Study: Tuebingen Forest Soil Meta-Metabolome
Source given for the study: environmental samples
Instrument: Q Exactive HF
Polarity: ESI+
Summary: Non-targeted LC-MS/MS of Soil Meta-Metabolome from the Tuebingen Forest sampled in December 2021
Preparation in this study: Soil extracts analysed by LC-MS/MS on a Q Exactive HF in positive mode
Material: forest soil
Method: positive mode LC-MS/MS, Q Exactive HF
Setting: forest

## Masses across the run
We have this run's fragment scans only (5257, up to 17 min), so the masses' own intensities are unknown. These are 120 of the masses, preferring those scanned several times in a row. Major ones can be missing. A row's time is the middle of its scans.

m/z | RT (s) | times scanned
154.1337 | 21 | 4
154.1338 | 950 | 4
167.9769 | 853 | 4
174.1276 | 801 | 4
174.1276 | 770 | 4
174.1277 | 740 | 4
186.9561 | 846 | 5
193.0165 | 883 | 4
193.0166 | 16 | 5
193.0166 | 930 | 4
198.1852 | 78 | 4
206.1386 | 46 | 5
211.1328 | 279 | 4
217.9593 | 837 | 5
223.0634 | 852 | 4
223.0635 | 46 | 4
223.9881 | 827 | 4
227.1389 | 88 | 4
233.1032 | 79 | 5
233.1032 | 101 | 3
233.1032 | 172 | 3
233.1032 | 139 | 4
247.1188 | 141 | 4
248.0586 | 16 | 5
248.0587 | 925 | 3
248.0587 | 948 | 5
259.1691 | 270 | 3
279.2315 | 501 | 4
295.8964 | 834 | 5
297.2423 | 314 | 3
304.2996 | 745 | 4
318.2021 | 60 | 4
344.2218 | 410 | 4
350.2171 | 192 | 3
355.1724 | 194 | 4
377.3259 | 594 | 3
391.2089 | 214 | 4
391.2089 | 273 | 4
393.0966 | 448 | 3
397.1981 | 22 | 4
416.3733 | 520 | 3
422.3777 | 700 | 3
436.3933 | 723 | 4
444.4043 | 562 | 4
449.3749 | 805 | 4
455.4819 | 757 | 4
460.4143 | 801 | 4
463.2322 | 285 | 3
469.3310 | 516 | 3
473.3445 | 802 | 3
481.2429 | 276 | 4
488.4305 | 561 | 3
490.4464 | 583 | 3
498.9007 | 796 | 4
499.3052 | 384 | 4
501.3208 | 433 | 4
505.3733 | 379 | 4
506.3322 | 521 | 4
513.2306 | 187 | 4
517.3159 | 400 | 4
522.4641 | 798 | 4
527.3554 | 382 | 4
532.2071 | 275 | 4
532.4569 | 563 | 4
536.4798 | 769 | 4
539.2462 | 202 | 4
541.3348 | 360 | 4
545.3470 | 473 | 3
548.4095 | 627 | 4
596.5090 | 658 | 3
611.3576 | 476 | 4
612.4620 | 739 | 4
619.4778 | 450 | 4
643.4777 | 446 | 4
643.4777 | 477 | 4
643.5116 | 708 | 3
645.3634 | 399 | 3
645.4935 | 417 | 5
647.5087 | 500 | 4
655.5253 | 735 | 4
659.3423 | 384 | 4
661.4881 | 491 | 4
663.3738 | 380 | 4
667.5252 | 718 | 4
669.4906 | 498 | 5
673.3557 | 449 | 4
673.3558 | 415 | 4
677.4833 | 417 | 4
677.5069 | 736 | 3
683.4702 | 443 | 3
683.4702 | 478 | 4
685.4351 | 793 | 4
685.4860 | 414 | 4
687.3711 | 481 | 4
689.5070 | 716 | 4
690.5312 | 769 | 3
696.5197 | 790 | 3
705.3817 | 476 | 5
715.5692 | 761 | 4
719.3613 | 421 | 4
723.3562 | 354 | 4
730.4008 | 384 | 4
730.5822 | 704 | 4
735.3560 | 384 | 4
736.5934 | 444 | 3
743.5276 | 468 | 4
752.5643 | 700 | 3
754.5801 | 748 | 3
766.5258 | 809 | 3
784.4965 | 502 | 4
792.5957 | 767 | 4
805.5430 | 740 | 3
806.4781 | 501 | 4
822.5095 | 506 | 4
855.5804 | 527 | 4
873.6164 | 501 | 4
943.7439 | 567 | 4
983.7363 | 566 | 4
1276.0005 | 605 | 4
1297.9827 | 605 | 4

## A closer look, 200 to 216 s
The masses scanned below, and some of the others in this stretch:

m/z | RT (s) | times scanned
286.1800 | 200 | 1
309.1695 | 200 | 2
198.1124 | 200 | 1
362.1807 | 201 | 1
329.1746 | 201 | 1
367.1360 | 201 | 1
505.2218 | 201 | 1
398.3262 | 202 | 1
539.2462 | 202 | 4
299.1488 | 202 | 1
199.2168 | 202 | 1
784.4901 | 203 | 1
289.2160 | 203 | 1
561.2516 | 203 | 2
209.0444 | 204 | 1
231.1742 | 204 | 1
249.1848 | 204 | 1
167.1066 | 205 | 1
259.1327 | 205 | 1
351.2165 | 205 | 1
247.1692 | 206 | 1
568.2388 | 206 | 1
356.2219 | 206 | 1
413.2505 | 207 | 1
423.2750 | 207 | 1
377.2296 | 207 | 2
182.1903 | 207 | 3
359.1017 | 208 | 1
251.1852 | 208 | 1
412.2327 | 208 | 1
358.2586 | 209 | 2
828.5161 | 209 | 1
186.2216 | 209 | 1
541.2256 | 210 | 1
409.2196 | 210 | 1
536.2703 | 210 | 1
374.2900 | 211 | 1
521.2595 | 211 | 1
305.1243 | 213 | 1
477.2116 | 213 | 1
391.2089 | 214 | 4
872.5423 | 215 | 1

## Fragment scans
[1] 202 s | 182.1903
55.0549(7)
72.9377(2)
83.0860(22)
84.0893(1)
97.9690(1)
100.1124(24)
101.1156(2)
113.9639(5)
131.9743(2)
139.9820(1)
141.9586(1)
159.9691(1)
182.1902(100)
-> The ion is C12H24N+. Class: Organonitrogen compounds.
Peak assignments:
  55.0549 C4H7+
  83.0860 C6H11+ loss of C6H13N
  100.1124 C6H14N+ loss of C6H10
  182.1902 C12H24N+ precursor

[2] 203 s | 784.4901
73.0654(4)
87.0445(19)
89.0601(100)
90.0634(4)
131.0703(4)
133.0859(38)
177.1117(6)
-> Likely HO-PEG17-OH, OCCOCCOCCOCCOCCOCCOCCOCCOCCOCCOCCOCCOCCOCCOCCOCCOCCO (C34H70O18, [M+NH4]+). Class: Organooxygen compounds.
Structure candidates for C34H70O18 [M+NH4]+, most likely first:
  0.87 HO-PEG17-OH, OCCOCCOCCOCCOCCOCCOCCOCCOCCOCCOCCOCCOCCOCCOCCOCCOCCO
  0.13 none of these
Peak assignments:
  87.0445 C4H7O2+
  89.0601 C4H9O2+
  177.1117 C8H17O4+

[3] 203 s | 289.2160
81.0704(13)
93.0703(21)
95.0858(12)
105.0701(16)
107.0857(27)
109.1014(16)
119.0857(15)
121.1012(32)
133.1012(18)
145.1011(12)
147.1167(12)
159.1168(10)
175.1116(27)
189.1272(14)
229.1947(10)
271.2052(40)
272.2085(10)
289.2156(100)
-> The ion is C19H29O2+.
Peak assignments:
  81.0704 C6H9+
  93.0703 C7H9+
  95.0858 C7H11+
  105.0701 C8H9+
  107.0857 C8H11+
  109.1014 C8H13+
  119.0857 C9H11+
  175.1116 C12H15O+
  189.1272 C13H17O+
  229.1947 C17H25+ loss of C2H4O2
  271.2052 C19H27O+ loss of H2O
  289.2156 C19H29O2+ precursor

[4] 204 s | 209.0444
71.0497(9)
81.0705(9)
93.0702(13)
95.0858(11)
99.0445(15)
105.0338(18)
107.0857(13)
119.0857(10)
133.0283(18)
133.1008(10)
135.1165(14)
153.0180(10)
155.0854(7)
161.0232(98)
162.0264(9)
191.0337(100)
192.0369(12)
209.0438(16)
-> Likely formula C10H8O5 ([M+H]+, ion C10H9O5+).
Peak assignments:
  93.0702 C7H9+
  105.0338 C7H5O+
  133.0283 C8H5O2+ loss of C2H4O3
  153.0180 C7H5O4+ loss of C3H4O
  161.0232 C9H5O3+ loss of CH4O2
  191.0337 C10H7O4+ loss of H2O
  209.0438 C10H9O5+ precursor

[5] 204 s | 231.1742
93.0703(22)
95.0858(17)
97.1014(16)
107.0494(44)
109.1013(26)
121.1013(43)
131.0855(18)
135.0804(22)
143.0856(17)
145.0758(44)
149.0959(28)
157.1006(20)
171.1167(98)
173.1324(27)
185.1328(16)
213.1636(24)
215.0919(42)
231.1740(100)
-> The ion is C16H23O+.
Peak assignments:
  93.0703 C7H9+
  95.0858 C7H11+
  97.1014 C7H13+
  107.0494 C7H7O+
  109.1013 C8H13+
  135.0804 C9H11O+ loss of C7H12
  143.0856 C11H11+ loss of C5H12O
  149.0959 C10H13O+ loss of C6H10
  157.1006 C12H13+ loss of C4H10O
  171.1167 C13H15+ loss of C3H8O
  173.1324 C13H17+ loss of C3H6O
  185.1328 C14H17+ loss of C2H6O
  213.1636 C16H21+ loss of H2O
  231.1740 C16H23O+ precursor

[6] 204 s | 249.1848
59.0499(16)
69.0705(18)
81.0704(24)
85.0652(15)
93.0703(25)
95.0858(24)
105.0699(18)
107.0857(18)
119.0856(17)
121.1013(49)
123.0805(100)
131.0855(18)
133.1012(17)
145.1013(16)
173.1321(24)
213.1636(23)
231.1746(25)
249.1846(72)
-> The ion is C16H25O2+.
Peak assignments:
  59.0499 C3H7O+
  69.0705 C5H9+
  81.0704 C6H9+
  85.0652 C5H9O+
  93.0703 C7H9+
  95.0858 C7H11+
  105.0699 C8H9+
  107.0857 C8H11+
  119.0856 C9H11+
  123.0805 C8H11O+
  173.1321 C13H17+ loss of C3H8O2
  213.1636 C16H21+ loss of 2 H2O
  231.1746 C16H23O+ loss of H2O
  249.1846 C16H25O2+ precursor

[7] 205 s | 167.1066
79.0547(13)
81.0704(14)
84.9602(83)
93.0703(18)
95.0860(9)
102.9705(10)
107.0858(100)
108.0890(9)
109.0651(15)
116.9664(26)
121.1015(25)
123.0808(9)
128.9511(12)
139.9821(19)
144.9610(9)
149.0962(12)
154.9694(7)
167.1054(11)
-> Likely formula C10H14O2 ([M+H]+, ion C10H15O2+).
Peak assignments:
  79.0547 C6H7+ loss of C4H8O2
  81.0704 C6H9+ loss of C4H6O2
  93.0703 C7H9+ loss of C3H6O2
  95.0860 C7H11+ loss of C3H4O2
  107.0858 C8H11+ loss of C2H4O2
  109.0651 C7H9O+ loss of C3H6O
  123.0808 C8H11O+ loss of C2H4O
  149.0962 C10H13O+ loss of H2O
  167.1054 C10H15O2+ precursor

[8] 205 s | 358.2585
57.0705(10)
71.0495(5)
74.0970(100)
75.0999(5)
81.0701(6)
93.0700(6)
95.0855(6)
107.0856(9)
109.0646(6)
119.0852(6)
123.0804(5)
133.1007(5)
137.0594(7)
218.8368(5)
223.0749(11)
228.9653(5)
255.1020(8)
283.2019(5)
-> Best ion formula, uncertain: C19H36NO5+.
Peak assignments:
  57.0705 C4H9+
  71.0495 C4H7O+
  74.0970 C4H12N+
  81.0701 C6H9+
  93.0700 C7H9+
  95.0855 C7H11+
  107.0856 C8H11+
  109.0646 C7H9O+
  119.0852 C9H11+
  123.0804 C8H11O+
  137.0594 C8H9O2+

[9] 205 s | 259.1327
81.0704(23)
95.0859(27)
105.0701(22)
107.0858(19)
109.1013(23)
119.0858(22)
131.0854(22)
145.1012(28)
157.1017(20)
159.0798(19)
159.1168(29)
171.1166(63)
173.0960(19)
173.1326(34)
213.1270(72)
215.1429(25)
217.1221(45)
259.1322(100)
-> The ion is C16H19O3+.
Peak assignments:
  81.0704 C6H9+
  95.0859 C7H11+
  105.0701 C8H9+
  107.0858 C8H11+
  109.1013 C8H13+
  119.0858 C9H11+
  157.1017 C12H13+
  159.0798 C11H11O+
  171.1166 C13H15+ loss of C3H4O3
  173.0960 C12H13O+ loss of C4H6O2
  173.1326 C13H17+ loss of C3H2O3
  213.1270 C15H17O+ loss of CH2O2
  215.1429 C15H19O+ loss of CO2
  217.1221 C14H17O2+ loss of C2H2O
  259.1322 C16H19O3+ precursor

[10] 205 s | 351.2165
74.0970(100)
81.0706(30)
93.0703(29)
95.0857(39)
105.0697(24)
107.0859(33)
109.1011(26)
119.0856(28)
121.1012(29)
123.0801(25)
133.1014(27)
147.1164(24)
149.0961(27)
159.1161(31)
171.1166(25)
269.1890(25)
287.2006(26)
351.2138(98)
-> Mass differences fit CH2O2 + H2O to 287.2006. Low-mass fragments fit 171.1166 C13H15+, 149.0961 C10H13O+, 123.0801 C8H11O+, 119.0856 C9H11+, 109.1011 C8H13+, 107.0859 C8H11+, 105.0697 C8H9+, 95.0857 C7H11+, 93.0703 C7H9+. No confident formula. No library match.

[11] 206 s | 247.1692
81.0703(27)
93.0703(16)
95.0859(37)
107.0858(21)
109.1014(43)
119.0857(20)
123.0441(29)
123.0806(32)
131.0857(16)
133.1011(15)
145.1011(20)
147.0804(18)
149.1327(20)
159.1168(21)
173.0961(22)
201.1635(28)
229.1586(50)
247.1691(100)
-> The ion is C16H23O2+.
Peak assignments:
  81.0703 C6H9+
  93.0703 C7H9+
  95.0859 C7H11+
  107.0858 C8H11+
  109.1014 C8H13+
  119.0857 C9H11+
  123.0441 C7H7O2+
  123.0806 C8H11O+
  147.0804 C10H11O+
  149.1327 C11H17+ loss of C5H6O2
  173.0961 C12H13O+ loss of C4H10O
  201.1635 C15H21+ loss of CH2O2
  229.1586 C16H21O+ loss of H2O
  247.1691 C16H23O2+ precursor

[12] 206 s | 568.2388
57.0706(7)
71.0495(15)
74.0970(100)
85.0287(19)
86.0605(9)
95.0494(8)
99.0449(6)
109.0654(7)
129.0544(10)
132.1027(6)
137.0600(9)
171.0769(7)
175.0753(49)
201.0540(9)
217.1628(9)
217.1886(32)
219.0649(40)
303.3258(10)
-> The ion is C27H38NO12+. Class: Lignan glycosides. This scan alone may not settle the call.
Peak assignments:
  57.0706 C4H9+
  71.0495 C4H7O+
  85.0287 C4H5O2+
  95.0494 C6H7O+
  99.0449 C5H7O2+
  109.0654 C7H9O+
  129.0544 C6H9O3+
  137.0600 C8H9O2+
  175.0753 C11H11O2+
  201.0540 C12H9O3+
  219.0649 C12H11O4+

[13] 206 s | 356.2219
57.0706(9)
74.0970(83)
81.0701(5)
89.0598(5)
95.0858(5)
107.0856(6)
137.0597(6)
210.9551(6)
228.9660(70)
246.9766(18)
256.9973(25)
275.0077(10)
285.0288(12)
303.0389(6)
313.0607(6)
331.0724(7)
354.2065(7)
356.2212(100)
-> Best ion formula, uncertain: C22H30NO3+.

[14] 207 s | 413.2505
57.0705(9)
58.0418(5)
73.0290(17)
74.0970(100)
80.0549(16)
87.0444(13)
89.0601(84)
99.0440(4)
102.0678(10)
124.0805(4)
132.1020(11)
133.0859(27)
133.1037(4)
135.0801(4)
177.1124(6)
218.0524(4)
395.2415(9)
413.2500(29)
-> Low-mass fragments fit 132.1020 C6H14NO2+, 89.0601 C4H9O2+, 87.0444 C4H7O2+. Possible markers: 89.0601 (polyethylene glycol unit). No confident formula. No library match.

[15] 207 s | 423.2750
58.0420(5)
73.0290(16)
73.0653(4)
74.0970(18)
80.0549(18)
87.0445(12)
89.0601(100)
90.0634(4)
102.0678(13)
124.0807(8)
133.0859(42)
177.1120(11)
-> Low-mass fragments fit 89.0601 C4H9O2+, 87.0445 C4H7O2+. Possible markers: 89.0601 (polyethylene glycol unit). No confident formula. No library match.

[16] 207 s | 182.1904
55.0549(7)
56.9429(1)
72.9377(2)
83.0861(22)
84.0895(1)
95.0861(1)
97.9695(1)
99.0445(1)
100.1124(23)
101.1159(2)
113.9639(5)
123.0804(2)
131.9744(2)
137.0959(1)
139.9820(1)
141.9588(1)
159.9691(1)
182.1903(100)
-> The ion is C12H24N+.
Peak assignments:
  55.0549 C4H7+
  83.0861 C6H11+ loss of C6H13N
  100.1124 C6H14N+ loss of C6H10
  182.1903 C12H24N+ precursor

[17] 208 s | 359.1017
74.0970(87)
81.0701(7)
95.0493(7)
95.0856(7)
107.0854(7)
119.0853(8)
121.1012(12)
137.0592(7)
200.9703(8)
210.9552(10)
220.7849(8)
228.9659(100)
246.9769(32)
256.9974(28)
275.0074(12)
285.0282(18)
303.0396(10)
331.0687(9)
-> Best ion formula, uncertain: C13H19N4O6S+. Another ion of the same compound would help confirm this.
Peak assignments:
  74.0970 C4H12N+
  81.0701 C6H9+
  95.0493 C6H7O+
  95.0856 C7H11+
  107.0854 C8H11+
  119.0853 C9H11+
  137.0592 C8H9O2+
  246.9769 C5H3N4O6S+
  256.9974 C7H5N4O5S+
  275.0074 C7H7N4O6S+ loss of C6H12
  285.0282 C9H9N4O5S+ loss of C4H10O
  303.0396 C9H11N4O6S+ loss of C4H8

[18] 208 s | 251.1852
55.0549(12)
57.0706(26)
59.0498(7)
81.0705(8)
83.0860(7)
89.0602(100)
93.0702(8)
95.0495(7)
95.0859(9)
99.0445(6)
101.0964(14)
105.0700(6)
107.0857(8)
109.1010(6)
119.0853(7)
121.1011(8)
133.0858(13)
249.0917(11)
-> [M+H]+ of C12H26O5; a weak lead is Tetraethyleneglycol monobutyl ether, CCCCOCCOCCOCCOCCO or something close to it. Class: Organooxygen compounds.
Structure candidates for C12H26O5 [M+H]+, most likely first:
  0.12 Tetraethyleneglycol monobutyl ether, CCCCOCCOCCOCCOCCO
  0.88 none of these
Peak assignments:
  55.0549 C4H7+
  57.0706 C4H9+
  59.0498 C3H7O+
  81.0705 C6H9+
  83.0860 C6H11+
  89.0602 C4H9O2+
  93.0702 C7H9+
  95.0495 C6H7O+
  95.0859 C7H11+
  99.0445 C5H7O2+
  101.0964 C6H13O+
  105.0700 C8H9+
  107.0857 C8H11+
  109.1010 C8H13+
  119.0853 C9H11+

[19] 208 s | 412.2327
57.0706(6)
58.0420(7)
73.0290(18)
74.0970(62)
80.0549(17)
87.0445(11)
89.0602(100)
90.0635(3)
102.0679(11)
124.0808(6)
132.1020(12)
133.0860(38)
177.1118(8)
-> Best ion formula, uncertain: C21H34NO7+.
Peak assignments:
  57.0706 C4H9+
  73.0290 C3H5O2+
  74.0970 C4H12N+
  87.0445 C4H7O2+
  89.0602 C4H9O2+
  132.1020 C6H14NO2+
  177.1118 C8H17O4+

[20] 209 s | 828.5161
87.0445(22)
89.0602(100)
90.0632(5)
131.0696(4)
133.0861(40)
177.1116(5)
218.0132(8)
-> [M+NH4]+ of C36H74O19; best candidate, uncertain: OCCOCCOCCOCCOCCOCCOCCOCCOCCOCCOCCOCCOCCOCCOCCOCCOCCOCCO.
Structure candidates for C36H74O19 [M+NH4]+, most likely first:
  0.70 OCCOCCOCCOCCOCCOCCOCCOCCOCCOCCOCCOCCOCCOCCOCCOCCOCCOCCO
  0.30 none of these
Peak assignments:
  87.0445 C4H7O2+
  89.0602 C4H9O2+
  177.1116 C8H17O4+

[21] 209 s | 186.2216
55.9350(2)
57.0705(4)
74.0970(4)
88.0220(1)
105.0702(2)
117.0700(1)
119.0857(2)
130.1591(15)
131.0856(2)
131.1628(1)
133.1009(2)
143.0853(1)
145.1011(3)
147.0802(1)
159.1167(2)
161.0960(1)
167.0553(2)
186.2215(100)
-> The ion is C12H28N+. Class: Organonitrogen compounds.
Peak assignments:
  57.0705 C4H9+
  74.0970 C4H12N+
  130.1591 C8H20N+ loss of C4H8
  186.2215 C12H28N+ precursor

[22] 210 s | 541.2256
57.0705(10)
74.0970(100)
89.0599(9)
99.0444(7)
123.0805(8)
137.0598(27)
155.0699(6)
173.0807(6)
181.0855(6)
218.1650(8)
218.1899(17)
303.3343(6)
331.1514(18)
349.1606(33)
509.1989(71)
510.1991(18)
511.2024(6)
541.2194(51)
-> Low-mass fragments fit 137.0598 C8H9O2+, 123.0805 C8H11O+, 99.0444 C5H7O2+, 89.0599 C4H9O2+, 74.0970 C4H12N+. No confident formula. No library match.

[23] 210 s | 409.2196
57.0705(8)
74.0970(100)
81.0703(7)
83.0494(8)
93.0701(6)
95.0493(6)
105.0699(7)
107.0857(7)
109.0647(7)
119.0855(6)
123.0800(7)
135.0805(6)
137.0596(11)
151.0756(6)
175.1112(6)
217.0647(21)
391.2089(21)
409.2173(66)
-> Mass differences fit H2O to 391.2089. Low-mass fragments fit 151.0756 C9H11O2+, 135.0805 C9H11O+, 119.0855 C9H11+, 109.0647 C7H9O+, 107.0857 C8H11+, 105.0699 C8H9+, 95.0493 C6H7O+, 93.0701 C7H9+, 83.0494 C5H7O+, 81.0703 C6H9+, 74.0970 C4H12N+. No confident formula. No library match.

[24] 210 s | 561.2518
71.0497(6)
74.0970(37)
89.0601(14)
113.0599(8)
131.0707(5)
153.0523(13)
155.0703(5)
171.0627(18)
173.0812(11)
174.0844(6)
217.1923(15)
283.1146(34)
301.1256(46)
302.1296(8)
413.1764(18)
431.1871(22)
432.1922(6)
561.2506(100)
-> Likely formula C24H42O13 ([M+Na]+, ion C24H42NaO13+).
Peak assignments:
  71.0497 C4H7O+
  89.0601 C4H9O2+
  113.0599 C6H9O2+
  131.0707 C6H11O3+
  153.0523 C6H10NaO3+
  155.0703 C8H11O3+
  171.0627 C6H12NaO4+
  173.0812 C8H13O4+
  283.1146 C12H20NaO6+
  301.1256 C12H22NaO7+
  561.2506 C24H42NaO13+ precursor

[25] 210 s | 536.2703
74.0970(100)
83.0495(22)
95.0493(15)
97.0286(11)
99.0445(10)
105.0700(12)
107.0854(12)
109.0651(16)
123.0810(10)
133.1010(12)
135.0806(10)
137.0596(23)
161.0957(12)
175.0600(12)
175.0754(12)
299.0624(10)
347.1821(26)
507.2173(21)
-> Best ion formula, uncertain: C24H42NO12+.
Peak assignments:
  74.0970 C4H12N+
  83.0495 C5H7O+
  95.0493 C6H7O+
  97.0286 C5H5O2+
  99.0445 C5H7O2+
  105.0700 C8H9+
  107.0854 C8H11+
  109.0651 C7H9O+
  123.0810 C8H11O+
  135.0806 C9H11O+
  137.0596 C8H9O2+
  161.0957 C11H13O+
  175.0600 C7H11O5+
  175.0754 C11H11O2+

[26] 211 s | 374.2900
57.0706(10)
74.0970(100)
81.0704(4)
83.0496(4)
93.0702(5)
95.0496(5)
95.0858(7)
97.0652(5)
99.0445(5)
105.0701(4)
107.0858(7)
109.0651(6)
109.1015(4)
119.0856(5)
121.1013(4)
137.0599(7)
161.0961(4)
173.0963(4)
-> Best ion formula, uncertain: C20H40NO5+.
Peak assignments:
  57.0706 C4H9+
  74.0970 C4H12N+
  81.0704 C6H9+
  83.0496 C5H7O+
  93.0702 C7H9+
  95.0496 C6H7O+
  95.0858 C7H11+
  97.0652 C6H9O+
  99.0445 C5H7O2+
  105.0701 C8H9+
  107.0858 C8H11+
  109.0651 C7H9O+
  109.1015 C8H13+
  119.0856 C9H11+
  137.0599 C8H9O2+
  161.0961 C11H13O+
  173.0963 C12H13O+

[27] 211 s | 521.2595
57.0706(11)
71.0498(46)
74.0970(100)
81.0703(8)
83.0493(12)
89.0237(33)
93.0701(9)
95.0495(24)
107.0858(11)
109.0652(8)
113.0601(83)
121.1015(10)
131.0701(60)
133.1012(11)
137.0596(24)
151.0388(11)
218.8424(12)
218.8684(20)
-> Low-mass fragments fit 151.0388 C8H7O3+, 131.0701 C6H11O3+, 113.0601 C6H9O2+, 109.0652 C7H9O+, 107.0858 C8H11+, 95.0495 C6H7O+, 93.0701 C7H9+, 89.0237 C3H5O3+, 83.0493 C5H7O+, 81.0703 C6H9+. No confident formula. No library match.

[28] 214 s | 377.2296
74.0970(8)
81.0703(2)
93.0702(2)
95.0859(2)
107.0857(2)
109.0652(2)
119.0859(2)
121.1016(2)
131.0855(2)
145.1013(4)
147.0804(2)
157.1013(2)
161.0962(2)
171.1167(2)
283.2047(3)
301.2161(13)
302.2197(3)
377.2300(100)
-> Best ion formula, uncertain: C20H34NaO5+.
Peak assignments:
  81.0703 C6H9+
  93.0702 C7H9+
  95.0859 C7H11+
  107.0857 C8H11+
  109.0652 C7H9O+
  119.0859 C9H11+
  147.0804 C10H11O+
  157.1013 C12H13+
  161.0962 C11H13O+
  171.1167 C13H15+
  301.2161 C20H29O2+
  377.2300 C20H34NaO5+ precursor

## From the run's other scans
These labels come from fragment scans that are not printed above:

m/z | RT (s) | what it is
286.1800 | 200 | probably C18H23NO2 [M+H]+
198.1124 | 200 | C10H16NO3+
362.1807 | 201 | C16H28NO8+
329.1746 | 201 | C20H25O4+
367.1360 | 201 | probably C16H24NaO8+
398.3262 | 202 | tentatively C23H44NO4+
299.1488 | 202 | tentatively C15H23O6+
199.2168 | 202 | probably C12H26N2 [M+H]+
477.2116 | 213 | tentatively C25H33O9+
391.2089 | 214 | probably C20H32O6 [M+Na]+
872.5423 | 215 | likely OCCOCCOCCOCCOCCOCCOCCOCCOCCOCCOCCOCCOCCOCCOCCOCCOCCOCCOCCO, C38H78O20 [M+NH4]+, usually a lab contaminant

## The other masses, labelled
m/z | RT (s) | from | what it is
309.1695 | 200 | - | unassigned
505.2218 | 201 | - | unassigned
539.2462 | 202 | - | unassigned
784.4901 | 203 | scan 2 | likely HO-PEG17-OH, C34H70O18 [M+NH4]+, usually a lab contaminant
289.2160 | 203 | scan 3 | C19H29O2+
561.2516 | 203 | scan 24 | probably C24H42O13 [M+Na]+
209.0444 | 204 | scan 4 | probably C10H8O5 [M+H]+
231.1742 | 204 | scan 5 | C16H23O+
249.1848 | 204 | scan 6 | C16H25O2+
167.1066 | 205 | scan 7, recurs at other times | probably C10H14O2 [M+H]+ (perhaps background, or a peak's tail)
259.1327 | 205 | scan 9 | C16H19O3+
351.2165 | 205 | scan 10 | unassigned
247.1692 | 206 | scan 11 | C16H23O2+
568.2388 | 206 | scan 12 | probably C27H38NO12+
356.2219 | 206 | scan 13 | tentatively C22H30NO3+
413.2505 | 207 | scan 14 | unassigned
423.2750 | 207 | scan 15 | unassigned
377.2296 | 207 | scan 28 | tentatively C20H34NaO5+
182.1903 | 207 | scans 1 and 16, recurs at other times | C12H24N+ (perhaps background, or a peak's tail)
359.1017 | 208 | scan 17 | tentatively C13H19N4O6S+
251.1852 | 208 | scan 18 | tentatively Tetraethyleneglycol monobutyl ether or an isomer, C12H26O5 [M+H]+, usually a lab contaminant
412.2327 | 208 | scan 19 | tentatively C21H34NO7+
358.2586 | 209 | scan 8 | tentatively C19H36NO5+
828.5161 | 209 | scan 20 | tentatively OCCOCCOCCOCCOCCOCCOCCOCCOCCOCCOCCOCCOCCOCCOCCOCCOCCOCCO, C36H74O19 [M+NH4]+, usually a lab contaminant
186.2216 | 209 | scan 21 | C12H28N+
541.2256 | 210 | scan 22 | unassigned
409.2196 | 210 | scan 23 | unassigned
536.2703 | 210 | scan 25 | tentatively C24H42NO12+
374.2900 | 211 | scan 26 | tentatively C20H40NO5+
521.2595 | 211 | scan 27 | unassigned
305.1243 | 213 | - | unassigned